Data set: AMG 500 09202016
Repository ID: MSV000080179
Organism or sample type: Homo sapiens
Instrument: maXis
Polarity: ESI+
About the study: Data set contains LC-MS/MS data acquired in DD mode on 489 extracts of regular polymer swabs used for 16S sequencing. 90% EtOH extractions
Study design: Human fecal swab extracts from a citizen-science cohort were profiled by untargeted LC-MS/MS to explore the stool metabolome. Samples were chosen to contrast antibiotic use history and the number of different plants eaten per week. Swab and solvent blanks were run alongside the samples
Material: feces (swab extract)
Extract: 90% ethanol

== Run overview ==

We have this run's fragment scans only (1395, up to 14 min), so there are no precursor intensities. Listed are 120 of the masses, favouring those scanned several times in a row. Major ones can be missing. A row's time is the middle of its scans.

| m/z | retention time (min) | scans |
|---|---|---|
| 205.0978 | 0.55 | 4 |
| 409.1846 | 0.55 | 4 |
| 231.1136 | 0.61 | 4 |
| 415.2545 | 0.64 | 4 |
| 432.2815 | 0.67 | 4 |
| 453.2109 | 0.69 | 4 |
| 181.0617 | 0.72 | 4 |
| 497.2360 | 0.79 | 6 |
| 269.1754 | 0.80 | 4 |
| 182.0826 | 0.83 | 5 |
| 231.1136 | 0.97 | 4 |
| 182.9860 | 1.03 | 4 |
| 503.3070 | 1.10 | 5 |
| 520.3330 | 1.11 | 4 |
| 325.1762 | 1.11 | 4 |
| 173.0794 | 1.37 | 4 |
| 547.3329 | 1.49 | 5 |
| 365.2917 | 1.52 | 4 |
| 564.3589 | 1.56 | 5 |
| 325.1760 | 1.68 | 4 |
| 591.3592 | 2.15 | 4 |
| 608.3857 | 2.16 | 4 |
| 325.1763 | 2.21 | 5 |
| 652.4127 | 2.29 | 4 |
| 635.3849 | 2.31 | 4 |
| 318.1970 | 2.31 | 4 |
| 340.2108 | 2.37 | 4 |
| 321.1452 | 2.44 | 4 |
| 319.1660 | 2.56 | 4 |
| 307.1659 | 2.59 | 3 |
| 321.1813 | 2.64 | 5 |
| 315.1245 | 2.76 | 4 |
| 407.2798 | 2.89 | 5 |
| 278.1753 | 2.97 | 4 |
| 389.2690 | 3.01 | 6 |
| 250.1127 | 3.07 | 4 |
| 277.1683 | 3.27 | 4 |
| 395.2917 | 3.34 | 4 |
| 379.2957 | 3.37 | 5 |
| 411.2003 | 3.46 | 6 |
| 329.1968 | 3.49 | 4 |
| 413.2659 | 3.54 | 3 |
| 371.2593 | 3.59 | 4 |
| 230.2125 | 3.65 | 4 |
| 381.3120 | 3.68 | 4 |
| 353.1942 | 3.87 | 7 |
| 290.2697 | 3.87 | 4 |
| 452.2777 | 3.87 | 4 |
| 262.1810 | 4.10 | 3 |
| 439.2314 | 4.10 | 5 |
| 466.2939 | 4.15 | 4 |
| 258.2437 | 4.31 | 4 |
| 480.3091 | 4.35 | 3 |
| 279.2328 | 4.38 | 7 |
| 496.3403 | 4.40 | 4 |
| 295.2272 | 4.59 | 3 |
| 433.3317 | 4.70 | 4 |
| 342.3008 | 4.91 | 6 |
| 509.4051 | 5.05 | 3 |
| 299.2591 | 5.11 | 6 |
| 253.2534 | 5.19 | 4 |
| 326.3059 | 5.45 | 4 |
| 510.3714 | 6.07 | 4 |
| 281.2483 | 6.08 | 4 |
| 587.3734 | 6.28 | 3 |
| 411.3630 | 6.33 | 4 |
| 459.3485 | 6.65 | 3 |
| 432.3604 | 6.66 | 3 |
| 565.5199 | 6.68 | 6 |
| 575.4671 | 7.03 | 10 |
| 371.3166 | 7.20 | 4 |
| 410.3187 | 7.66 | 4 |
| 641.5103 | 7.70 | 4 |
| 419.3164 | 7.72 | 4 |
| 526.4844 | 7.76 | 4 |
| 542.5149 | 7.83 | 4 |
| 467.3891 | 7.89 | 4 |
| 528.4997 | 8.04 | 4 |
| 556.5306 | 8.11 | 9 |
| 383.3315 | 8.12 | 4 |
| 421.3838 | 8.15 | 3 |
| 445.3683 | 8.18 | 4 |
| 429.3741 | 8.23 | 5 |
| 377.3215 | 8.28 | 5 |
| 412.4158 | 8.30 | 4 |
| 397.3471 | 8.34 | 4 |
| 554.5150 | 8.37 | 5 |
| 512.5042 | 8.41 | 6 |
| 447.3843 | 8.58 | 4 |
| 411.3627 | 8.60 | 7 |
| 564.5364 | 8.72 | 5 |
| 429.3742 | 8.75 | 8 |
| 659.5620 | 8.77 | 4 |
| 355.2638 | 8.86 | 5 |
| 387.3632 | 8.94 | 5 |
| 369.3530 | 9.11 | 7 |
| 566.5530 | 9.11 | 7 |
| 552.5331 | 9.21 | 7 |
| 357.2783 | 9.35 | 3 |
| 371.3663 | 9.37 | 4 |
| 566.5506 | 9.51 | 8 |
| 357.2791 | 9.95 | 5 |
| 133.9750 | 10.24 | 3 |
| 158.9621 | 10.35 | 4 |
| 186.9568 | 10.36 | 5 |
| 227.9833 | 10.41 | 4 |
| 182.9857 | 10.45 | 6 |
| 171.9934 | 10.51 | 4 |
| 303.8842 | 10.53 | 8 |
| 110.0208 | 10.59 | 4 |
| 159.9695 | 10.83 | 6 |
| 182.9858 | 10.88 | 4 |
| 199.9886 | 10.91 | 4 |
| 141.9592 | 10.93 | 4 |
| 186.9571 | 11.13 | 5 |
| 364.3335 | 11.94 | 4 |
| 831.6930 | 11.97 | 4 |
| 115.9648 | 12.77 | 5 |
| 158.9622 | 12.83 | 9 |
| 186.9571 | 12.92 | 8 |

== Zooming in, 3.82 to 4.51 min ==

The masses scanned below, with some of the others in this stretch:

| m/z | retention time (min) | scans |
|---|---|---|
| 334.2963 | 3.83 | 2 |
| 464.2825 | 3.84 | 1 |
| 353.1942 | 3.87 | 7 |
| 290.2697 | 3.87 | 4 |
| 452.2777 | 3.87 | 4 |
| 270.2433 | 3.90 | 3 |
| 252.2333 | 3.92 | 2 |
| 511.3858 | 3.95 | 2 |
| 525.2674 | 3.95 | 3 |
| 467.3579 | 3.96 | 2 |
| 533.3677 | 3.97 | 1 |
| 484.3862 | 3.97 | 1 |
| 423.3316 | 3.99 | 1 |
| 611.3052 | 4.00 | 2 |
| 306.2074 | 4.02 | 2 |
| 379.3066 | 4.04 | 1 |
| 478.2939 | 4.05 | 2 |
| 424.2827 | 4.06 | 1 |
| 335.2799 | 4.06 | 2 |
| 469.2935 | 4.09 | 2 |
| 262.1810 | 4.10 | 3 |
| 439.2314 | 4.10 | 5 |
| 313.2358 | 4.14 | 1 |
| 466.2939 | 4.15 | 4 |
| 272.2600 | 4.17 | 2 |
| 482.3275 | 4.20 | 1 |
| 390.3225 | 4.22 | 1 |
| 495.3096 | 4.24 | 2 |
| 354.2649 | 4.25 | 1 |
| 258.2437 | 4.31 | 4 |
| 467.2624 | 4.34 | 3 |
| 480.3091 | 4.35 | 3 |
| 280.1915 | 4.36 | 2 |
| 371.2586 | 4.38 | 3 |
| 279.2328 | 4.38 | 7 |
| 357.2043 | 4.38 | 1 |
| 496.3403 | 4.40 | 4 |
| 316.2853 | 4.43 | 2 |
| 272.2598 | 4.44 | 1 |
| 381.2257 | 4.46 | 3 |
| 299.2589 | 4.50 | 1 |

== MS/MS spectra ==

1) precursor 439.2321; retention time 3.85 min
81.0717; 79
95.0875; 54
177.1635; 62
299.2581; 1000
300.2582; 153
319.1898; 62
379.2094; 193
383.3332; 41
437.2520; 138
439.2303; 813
Tentative composition C21H36NaO8+. This scan alone may not settle the call.
Fragment ions:
  177.1635 = C13H21+
  299.2581 = C18H35O3+
  319.1898 = C17H28NaO4+
  379.2094 = C19H32NaO6+ (loss of C2H4O2)
  439.2303 = C21H36NaO8+ (precursor)

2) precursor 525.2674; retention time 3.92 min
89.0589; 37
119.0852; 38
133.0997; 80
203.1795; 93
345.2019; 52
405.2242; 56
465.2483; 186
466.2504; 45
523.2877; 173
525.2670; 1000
Tentative composition C25H42NaO10+. This scan alone may not settle the call.

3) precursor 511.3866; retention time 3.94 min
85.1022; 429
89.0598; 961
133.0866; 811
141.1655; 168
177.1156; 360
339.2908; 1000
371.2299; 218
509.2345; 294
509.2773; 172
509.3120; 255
Ion C26H55O9+, likely [M+H]+ of C26H54O9; structure open. This scan alone may not settle the call.
Possible structures for C26H54O9 [M+H]+ (probability):
  CCCCCCCCCCOCCOCCOCCOCCOCCOCCOCCOCCO 44%
  something else 56%
Fragment ions:
  85.1022 = C6H13+
  89.0598 = C4H9O2+
  133.0866 = C6H13O3+
  371.2299 = C16H35O9+

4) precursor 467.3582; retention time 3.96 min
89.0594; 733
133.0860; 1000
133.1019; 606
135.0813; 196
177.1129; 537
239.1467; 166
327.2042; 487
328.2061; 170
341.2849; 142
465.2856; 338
Tentative composition C24H51O8+.
Possible structures for C24H50O8 [M+H]+ (probability):
  CCCCCCCCCCOCCOCCOCCOCCOCCOCCOCCO 22%
  OCCOCCOCCOCCCCCCCCCCCCOCCOCCOCCO 3%
  something else 75%
Fragment ions:
  89.0594 = C4H9O2+
  133.0860 = C6H13O3+
  133.1019 = C10H13+
  135.0813 = C9H11O+
  177.1129 = C8H17O4+

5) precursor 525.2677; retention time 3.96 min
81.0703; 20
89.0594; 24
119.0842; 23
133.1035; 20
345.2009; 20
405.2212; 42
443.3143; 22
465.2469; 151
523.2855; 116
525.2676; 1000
Tentative composition C25H42NaO10+. This scan alone may not settle the call.
Fragment ions:
  81.0703 = C6H9+
  89.0594 = C4H9O2+
  465.2469 = C23H38NaO8+ (loss of C2H4O2)
  525.2676 = C25H42NaO10+ (precursor)

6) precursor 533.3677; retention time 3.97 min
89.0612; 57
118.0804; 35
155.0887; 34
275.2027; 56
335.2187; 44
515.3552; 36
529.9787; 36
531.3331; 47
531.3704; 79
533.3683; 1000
Elutes with scan 3, and the two masses fit one molecule, C26H54O9, as [M+H]+ there and [M+Na]+ here. The ion is then C26H54NaO9+.

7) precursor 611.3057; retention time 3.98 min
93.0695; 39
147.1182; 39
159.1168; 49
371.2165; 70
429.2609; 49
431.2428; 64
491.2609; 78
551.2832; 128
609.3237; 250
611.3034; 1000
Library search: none. No formula scored well. Mass differences fit C6H12O6 to 431.2428. Small ions: 159.1168 C12H15+, 93.0695 C7H9+.

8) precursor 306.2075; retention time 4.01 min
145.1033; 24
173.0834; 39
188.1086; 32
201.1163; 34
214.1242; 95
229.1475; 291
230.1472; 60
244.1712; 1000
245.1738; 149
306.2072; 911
Ion C18H28NO3+, likely [M+H]+ of C18H27NO3; structure open.
Fragment ions:
  229.1475 = C15H19NO+•
  244.1712 = C16H22NO+ (loss of C2H6O2)
  306.2072 = C18H28NO3+ (precursor)

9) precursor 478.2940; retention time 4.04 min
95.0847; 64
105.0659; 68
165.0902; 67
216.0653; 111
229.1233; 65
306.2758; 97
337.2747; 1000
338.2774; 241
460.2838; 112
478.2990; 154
Lipid: LPE 18:2 (C23H44NO7P, [M+H]+).
Fragment ions:
  216.0653 = C12H10NO3+
  229.1233 = C15H17O2+
  337.2747 = C21H37O3+
  460.2838 = C23H43NO6P+ (loss of H2O)
  478.2990 = C23H45NO7P+ (precursor)

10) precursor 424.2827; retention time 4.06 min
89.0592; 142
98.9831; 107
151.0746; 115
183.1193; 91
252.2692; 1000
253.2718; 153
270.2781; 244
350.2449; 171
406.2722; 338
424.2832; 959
Tentative composition C20H43NO6P+.
Fragment ions:
  89.0592 = C4H9O2+
  252.2692 = C17H34N+
  406.2722 = C20H41NO5P+ (loss of H2O)
  424.2832 = C20H43NO6P+ (precursor)

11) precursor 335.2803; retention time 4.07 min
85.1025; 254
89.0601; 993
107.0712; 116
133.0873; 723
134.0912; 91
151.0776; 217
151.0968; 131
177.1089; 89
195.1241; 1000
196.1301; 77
Ion C18H39O5+, likely [M+H]+ of C18H38O5; structure open. This scan alone may not settle the call.
Possible structures for C18H38O5 [M+H]+ (probability):
  2-[2-[2-(2-decoxyethoxy)ethoxy]ethoxy]ethanol, CCCCCCCCCCOCCOCCOCCOCCO 27%
  2-[2-[2-[2-(3-methylnonoxy)ethoxy]ethoxy]ethoxy]ethanol, CCCCCCC(C)CCOCCOCCOCCOCCO 5%
  2-[2-[2-[2-(2-methylnonoxy)ethoxy]ethoxy]ethoxy]ethanol, CCCCCCCC(C)COCCOCCOCCOCCO 5%
  2-[2-[2-[2-(6-methylnonoxy)ethoxy]ethoxy]ethoxy]ethanol, CCCC(C)CCCCCOCCOCCOCCOCCO 3%
  2-[2-[2-[2-(4-methylnonoxy)ethoxy]ethoxy]ethoxy]ethanol, CCCCCC(C)CCCOCCOCCOCCOCCO 3%
  something else 57%
Fragment ions:
  107.0712 = C4H11O3+
  151.0968 = C6H15O4+
  195.1241 = C8H19O5+

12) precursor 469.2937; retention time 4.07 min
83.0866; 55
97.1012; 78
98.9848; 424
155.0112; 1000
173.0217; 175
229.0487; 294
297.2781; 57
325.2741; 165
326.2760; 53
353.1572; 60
[M+H]+ of LPG O-16:1, C22H45O8P.
Fragment ions:
  83.0866 = C6H11+
  97.1012 = C7H13+
  98.9848 = H4O4P+
  155.0112 = C3H8O5P+
  173.0217 = C3H10O6P+
  229.0487 = C6H14O7P+
  325.2741 = C20H37O3+

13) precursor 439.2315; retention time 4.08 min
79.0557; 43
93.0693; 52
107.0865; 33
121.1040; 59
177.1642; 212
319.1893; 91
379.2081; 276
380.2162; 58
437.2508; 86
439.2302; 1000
Tentative composition C21H36NaO8+. This scan alone may not settle the call.

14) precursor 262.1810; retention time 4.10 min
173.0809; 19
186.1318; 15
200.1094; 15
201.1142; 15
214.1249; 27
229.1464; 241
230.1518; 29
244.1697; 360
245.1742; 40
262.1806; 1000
Ion C16H24NO2+, likely [M+H]+ of C16H23NO2; structure open. This scan alone may not settle the call.
Fragment ions:
  229.1464 = C15H19NO+•
  244.1697 = C16H22NO+ (loss of H2O)
  262.1806 = C16H24NO2+ (precursor)

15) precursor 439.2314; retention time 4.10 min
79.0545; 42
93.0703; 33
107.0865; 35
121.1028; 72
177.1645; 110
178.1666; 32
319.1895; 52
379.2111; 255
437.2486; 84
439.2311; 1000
Ion C21H36NaO8+, likely [M+Na]+ of C21H36O8; structure open. Likely class: Carboxylic acids and derivatives.
Fragment ions:
  79.0545 = C6H7+
  93.0703 = C7H9+
  107.0865 = C8H11+
  177.1645 = C13H21+
  319.1895 = C17H28NaO4+
  379.2111 = C19H32NaO6+ (loss of C2H4O2)
  439.2311 = C21H36NaO8+ (precursor)

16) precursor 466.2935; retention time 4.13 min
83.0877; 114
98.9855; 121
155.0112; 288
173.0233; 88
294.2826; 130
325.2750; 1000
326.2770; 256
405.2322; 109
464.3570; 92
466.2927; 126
Fragments are those of a lysophosphatidylethanolamine. Mass fits LPE 17:1, C22H44NO7P, as [M+H]+.
Fragment ions:
  98.9855 = H4O4P+
  155.0112 = C3H8O5P+
  325.2750 = C20H37O3+
  466.2927 = C22H45NO7P+ (precursor)

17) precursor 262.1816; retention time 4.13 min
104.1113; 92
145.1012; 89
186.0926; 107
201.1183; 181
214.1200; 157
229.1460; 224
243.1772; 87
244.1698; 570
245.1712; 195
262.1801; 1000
The ion is C16H24NO2+. This scan alone may not settle the call.

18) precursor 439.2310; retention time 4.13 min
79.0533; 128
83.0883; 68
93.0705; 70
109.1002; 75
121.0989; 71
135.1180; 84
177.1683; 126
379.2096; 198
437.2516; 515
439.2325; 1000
Tentative composition C21H36NaO8+.

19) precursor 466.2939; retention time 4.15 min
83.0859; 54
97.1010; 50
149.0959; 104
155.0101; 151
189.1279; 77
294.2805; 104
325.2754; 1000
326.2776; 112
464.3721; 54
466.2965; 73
Level 3: LPE 17:1 | C22H44NO7P | [M+H]+.
Fragment ions:
  83.0859 = C6H11+
  97.1010 = C7H13+
  149.0959 = C10H13O+
  155.0101 = C3H8O5P+
  189.1279 = C13H17O+
  294.2805 = C19H36NO+
  325.2754 = C20H37O3+
  466.2965 = C22H45NO7P+ (precursor)

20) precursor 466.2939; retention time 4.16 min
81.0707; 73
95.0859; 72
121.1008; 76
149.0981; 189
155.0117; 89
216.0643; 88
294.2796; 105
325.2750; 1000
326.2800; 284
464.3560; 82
Level 3: LPE 17:1 | C22H44NO7P | [M+H]+. Double-bond position and branching are not determined.
Fragment ions:
  81.0707 = C6H9+
  95.0859 = C7H11+
  121.1008 = C9H13+
  155.0117 = C3H8O5P+
  216.0643 = C5H15NO6P+
  294.2796 = C19H36NO+
  325.2750 = C20H37O3+

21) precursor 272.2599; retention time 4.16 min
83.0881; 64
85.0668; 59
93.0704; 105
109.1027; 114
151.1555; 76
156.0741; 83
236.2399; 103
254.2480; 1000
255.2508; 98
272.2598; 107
Ion C16H34NO2+, likely [M+H]+ of C16H33NO2; structure open. This scan alone may not settle the call.
Fragment ions:
  93.0704 = C7H9+
  254.2480 = C16H32NO+ (loss of H2O)
  272.2598 = C16H34NO2+ (precursor)

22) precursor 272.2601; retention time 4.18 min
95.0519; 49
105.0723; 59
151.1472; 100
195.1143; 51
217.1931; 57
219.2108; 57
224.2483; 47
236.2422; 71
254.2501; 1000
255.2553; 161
Tentative composition C16H34NO2+. This scan alone may not settle the call.

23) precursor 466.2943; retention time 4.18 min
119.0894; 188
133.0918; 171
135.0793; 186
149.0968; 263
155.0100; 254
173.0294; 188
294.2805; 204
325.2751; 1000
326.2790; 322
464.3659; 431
Fragments are those of a lysophosphatidylethanolamine. Mass fits LPE 17:1, C22H44NO7P, as [M+H]+.
Fragment ions:
  149.0968 = C10H13O+
  155.0100 = C3H8O5P+
  294.2805 = C19H36NO+
  325.2751 = C20H37O3+

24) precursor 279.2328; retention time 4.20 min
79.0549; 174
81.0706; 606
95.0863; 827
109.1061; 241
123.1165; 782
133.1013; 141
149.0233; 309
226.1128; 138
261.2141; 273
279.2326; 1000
The ion is C18H31O2+.
Fragment ions:
  79.0549 = C6H7+
  81.0706 = C6H9+
  95.0863 = C7H11+
  123.1165 = C9H15+
  133.1013 = C10H13+
  279.2326 = C18H31O2+ (precursor)

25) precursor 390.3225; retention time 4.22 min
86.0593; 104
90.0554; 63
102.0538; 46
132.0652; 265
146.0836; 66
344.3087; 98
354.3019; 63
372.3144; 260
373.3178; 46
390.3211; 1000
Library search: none. No formula scored well. Mass differences fit 2 H2O to 354.3019. Small ions: 90.0554 C3H8NO2+.

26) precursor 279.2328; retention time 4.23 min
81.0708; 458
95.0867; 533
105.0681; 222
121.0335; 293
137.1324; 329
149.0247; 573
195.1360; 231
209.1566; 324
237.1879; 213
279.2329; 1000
The ion is C18H31O2+. This scan alone may not settle the call. Much of the strong signal is not assigned to this ion.

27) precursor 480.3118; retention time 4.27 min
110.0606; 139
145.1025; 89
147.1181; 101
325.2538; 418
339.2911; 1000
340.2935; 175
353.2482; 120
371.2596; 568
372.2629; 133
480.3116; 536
Tentative composition C30H42NO4+.
Fragment ions:
  110.0606 = C6H8NO+
  145.1025 = C11H13+
  147.1181 = C11H15+
  325.2538 = C23H33O+
  353.2482 = C24H33O2+
  371.2596 = C24H35O3+
  480.3116 = C30H42NO4+ (precursor)

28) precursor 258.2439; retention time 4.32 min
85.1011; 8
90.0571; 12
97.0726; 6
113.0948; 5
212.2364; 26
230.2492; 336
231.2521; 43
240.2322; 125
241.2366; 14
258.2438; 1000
Ion C15H32NO2+, likely [M+H]+ of C15H31NO2; structure open.
Fragment ions:
  230.2492 = C14H32NO+ (loss of CO)
  240.2322 = C15H30NO+ (loss of H2O)
  258.2438 = C15H32NO2+ (precursor)

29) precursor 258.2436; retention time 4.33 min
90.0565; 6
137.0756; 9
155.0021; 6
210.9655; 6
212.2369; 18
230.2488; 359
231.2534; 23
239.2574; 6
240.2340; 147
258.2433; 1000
Ion C15H32NO2+, likely [M+H]+ of C15H31NO2; structure open.
Fragment ions:
  230.2488 = C14H32NO+ (loss of CO)
  258.2433 = C15H32NO2+ (precursor)

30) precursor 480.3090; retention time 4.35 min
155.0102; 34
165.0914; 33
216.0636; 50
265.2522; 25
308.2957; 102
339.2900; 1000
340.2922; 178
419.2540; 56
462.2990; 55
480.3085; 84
LPE 18:1, C23H46NO7P, [M+H]+; lysophosphatidylethanolamine by its class-specific fragments.
Fragment ions:
  216.0636 = C5H15NO6P+
  308.2957 = C20H38NO+
  339.2900 = C21H39O3+
  462.2990 = C23H45NO6P+ (loss of H2O)
  480.3085 = C23H47NO7P+ (precursor)

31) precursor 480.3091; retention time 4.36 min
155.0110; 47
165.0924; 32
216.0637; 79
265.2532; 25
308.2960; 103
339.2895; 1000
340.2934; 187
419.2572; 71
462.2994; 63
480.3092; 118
Level 3: LPE 18:1 | C23H46NO7P | [M+H]+. Double-bond position and branching are not determined.
Fragment ions:
  155.0110 = C3H8O5P+
  216.0637 = C5H15NO6P+
  308.2960 = C20H38NO+
  339.2895 = C21H39O3+
  419.2572 = C21H40O6P+ (loss of C2H7NO)
  462.2994 = C23H45NO6P+ (loss of H2O)
  480.3092 = C23H47NO7P+ (precursor)

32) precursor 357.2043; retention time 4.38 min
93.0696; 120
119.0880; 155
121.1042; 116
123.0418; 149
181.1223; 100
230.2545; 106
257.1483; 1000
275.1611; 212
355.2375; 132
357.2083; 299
Tentative composition C20H30NaO4+. Much of the strong signal is not assigned to this ion.

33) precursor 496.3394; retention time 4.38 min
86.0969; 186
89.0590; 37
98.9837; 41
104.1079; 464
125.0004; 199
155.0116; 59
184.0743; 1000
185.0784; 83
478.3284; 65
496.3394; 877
lysophosphatidylcholine; LPC 16:0; C24H50NO7P; [M+H]+.
Fragment ions:
  86.0969 = C5H12N+
  98.9837 = H4O4P+
  104.1079 = C5H14NO+
  125.0004 = C2H6O4P+
  155.0116 = C3H8O5P+
  184.0743 = C5H15NO4P+
  496.3394 = C24H51NO7P+ (precursor)

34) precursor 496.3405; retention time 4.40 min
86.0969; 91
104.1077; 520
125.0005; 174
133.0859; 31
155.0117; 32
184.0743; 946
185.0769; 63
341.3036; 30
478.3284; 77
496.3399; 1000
Lipid: LPC 16:0 (C24H50NO7P, [M+H]+).
Fragment ions:
  86.0969 = C5H12N+
  104.1077 = C5H14NO+
  125.0005 = C2H6O4P+
  184.0743 = C5H15NO4P+
  496.3399 = C24H51NO7P+ (precursor)

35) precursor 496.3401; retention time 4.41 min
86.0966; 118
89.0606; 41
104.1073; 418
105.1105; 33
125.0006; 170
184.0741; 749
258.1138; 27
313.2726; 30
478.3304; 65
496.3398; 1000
[M+H]+ of LPC 16:0, C24H50NO7P (rule-based lipid annotation). The spectrum gives chain length, not branching or attachment site.
Fragment ions:
  86.0966 = C5H12N+
  104.1073 = C5H14NO+
  125.0006 = C2H6O4P+
  184.0741 = C5H15NO4P+
  478.3304 = C24H49NO6P+ (loss of H2O)
  496.3398 = C24H51NO7P+ (precursor)

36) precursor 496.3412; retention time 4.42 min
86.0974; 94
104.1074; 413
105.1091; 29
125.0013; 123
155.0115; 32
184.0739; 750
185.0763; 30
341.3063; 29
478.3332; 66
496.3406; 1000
[M+H]+ of LPC 16:0, C24H50NO7P (rule-based lipid annotation).
Fragment ions:
  86.0974 = C5H12N+
  104.1074 = C5H14NO+
  155.0115 = C3H8O5P+
  184.0739 = C5H15NO4P+
  496.3406 = C24H51NO7P+ (precursor)

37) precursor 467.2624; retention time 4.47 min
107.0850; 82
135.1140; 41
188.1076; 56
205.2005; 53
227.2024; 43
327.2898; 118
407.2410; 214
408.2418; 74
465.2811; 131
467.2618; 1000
The ion is C23H40NaO8+.
Fragment ions:
  107.0850 = C8H11+
  327.2898 = C20H39O3+
  407.2410 = C21H36NaO6+ (loss of C2H4O2)
  467.2618 = C23H40NaO8+ (precursor)

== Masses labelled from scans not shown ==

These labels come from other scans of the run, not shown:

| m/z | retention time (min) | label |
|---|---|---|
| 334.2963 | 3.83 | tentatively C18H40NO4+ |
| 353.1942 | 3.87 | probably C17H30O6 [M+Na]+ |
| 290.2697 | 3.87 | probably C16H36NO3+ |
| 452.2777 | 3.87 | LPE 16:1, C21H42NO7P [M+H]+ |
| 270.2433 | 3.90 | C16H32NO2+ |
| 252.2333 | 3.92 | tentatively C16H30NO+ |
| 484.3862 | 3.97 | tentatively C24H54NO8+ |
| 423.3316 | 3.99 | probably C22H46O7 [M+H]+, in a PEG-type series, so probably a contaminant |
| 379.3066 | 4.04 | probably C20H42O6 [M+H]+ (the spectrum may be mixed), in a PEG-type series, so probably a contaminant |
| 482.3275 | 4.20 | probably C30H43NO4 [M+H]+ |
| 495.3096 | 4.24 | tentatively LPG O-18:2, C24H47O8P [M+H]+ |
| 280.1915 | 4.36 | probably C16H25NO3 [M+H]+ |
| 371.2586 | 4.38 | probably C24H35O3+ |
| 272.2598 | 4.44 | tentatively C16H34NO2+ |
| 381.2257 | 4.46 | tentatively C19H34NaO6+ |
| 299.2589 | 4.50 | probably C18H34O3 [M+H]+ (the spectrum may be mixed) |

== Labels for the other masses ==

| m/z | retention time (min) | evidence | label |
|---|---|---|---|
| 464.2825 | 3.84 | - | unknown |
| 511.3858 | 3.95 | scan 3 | probably C26H54O9 [M+H]+, in a PEG-type series, so probably a contaminant |
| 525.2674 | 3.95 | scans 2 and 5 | tentatively C25H42NaO10+ |
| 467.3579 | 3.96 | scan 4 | tentatively C24H51O8+, in a PEG-type series, so probably a contaminant |
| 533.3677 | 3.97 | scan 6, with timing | probably [M+Na]+ of the molecule that gives 511.3858 (C26H54O9), in a PEG-type series, so probably a contaminant |
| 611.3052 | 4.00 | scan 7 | unknown |
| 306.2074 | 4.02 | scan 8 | probably C18H27NO3 [M+H]+ |
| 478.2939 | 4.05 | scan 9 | LPE 18:2, C23H44NO7P [M+H]+ |
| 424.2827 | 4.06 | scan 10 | tentatively C20H43NO6P+ |
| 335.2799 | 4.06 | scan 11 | probably C18H38O5 [M+H]+, in a PEG-type series, so probably a contaminant |
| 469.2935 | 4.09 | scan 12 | LPG O-16:1, C22H45O8P [M+H]+ |
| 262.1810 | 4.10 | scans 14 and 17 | probably C16H23NO2 [M+H]+ |
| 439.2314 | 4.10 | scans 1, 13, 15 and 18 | probably C21H36O8 [M+Na]+ |
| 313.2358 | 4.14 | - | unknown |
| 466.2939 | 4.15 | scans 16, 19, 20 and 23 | LPE 17:1, C22H44NO7P [M+H]+ |
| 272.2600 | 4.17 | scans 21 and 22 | probably C16H33NO2 [M+H]+ |
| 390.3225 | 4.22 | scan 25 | unknown |
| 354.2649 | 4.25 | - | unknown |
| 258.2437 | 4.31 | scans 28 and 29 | probably C15H31NO2 [M+H]+ |
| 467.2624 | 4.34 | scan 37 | C23H40NaO8+ |
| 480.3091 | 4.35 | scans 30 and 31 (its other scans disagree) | LPE 18:1, C23H46NO7P [M+H]+ |
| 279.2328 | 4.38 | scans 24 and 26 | C18H31O2+ |
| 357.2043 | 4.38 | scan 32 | tentatively C20H30NaO4+ (the spectrum may be mixed) |
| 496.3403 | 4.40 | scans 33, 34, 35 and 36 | LPC 16:0, C24H50NO7P [M+H]+ |
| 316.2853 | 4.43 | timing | probably [M+NH4]+ of the molecule that gives 299.2589 (C18H34O3) |

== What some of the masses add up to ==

- At 3.95 min, 2 masses probably come from one molecule, C26H54O9, in a PEG-type series, so probably a contaminant: 511.3858 [M+H]+ and 533.3677 [M+Na]+.
- At 4.50 min, 2 masses probably come from one molecule, C18H34O3: 299.2589 [M+H]+ and 316.2853 [M+NH4]+.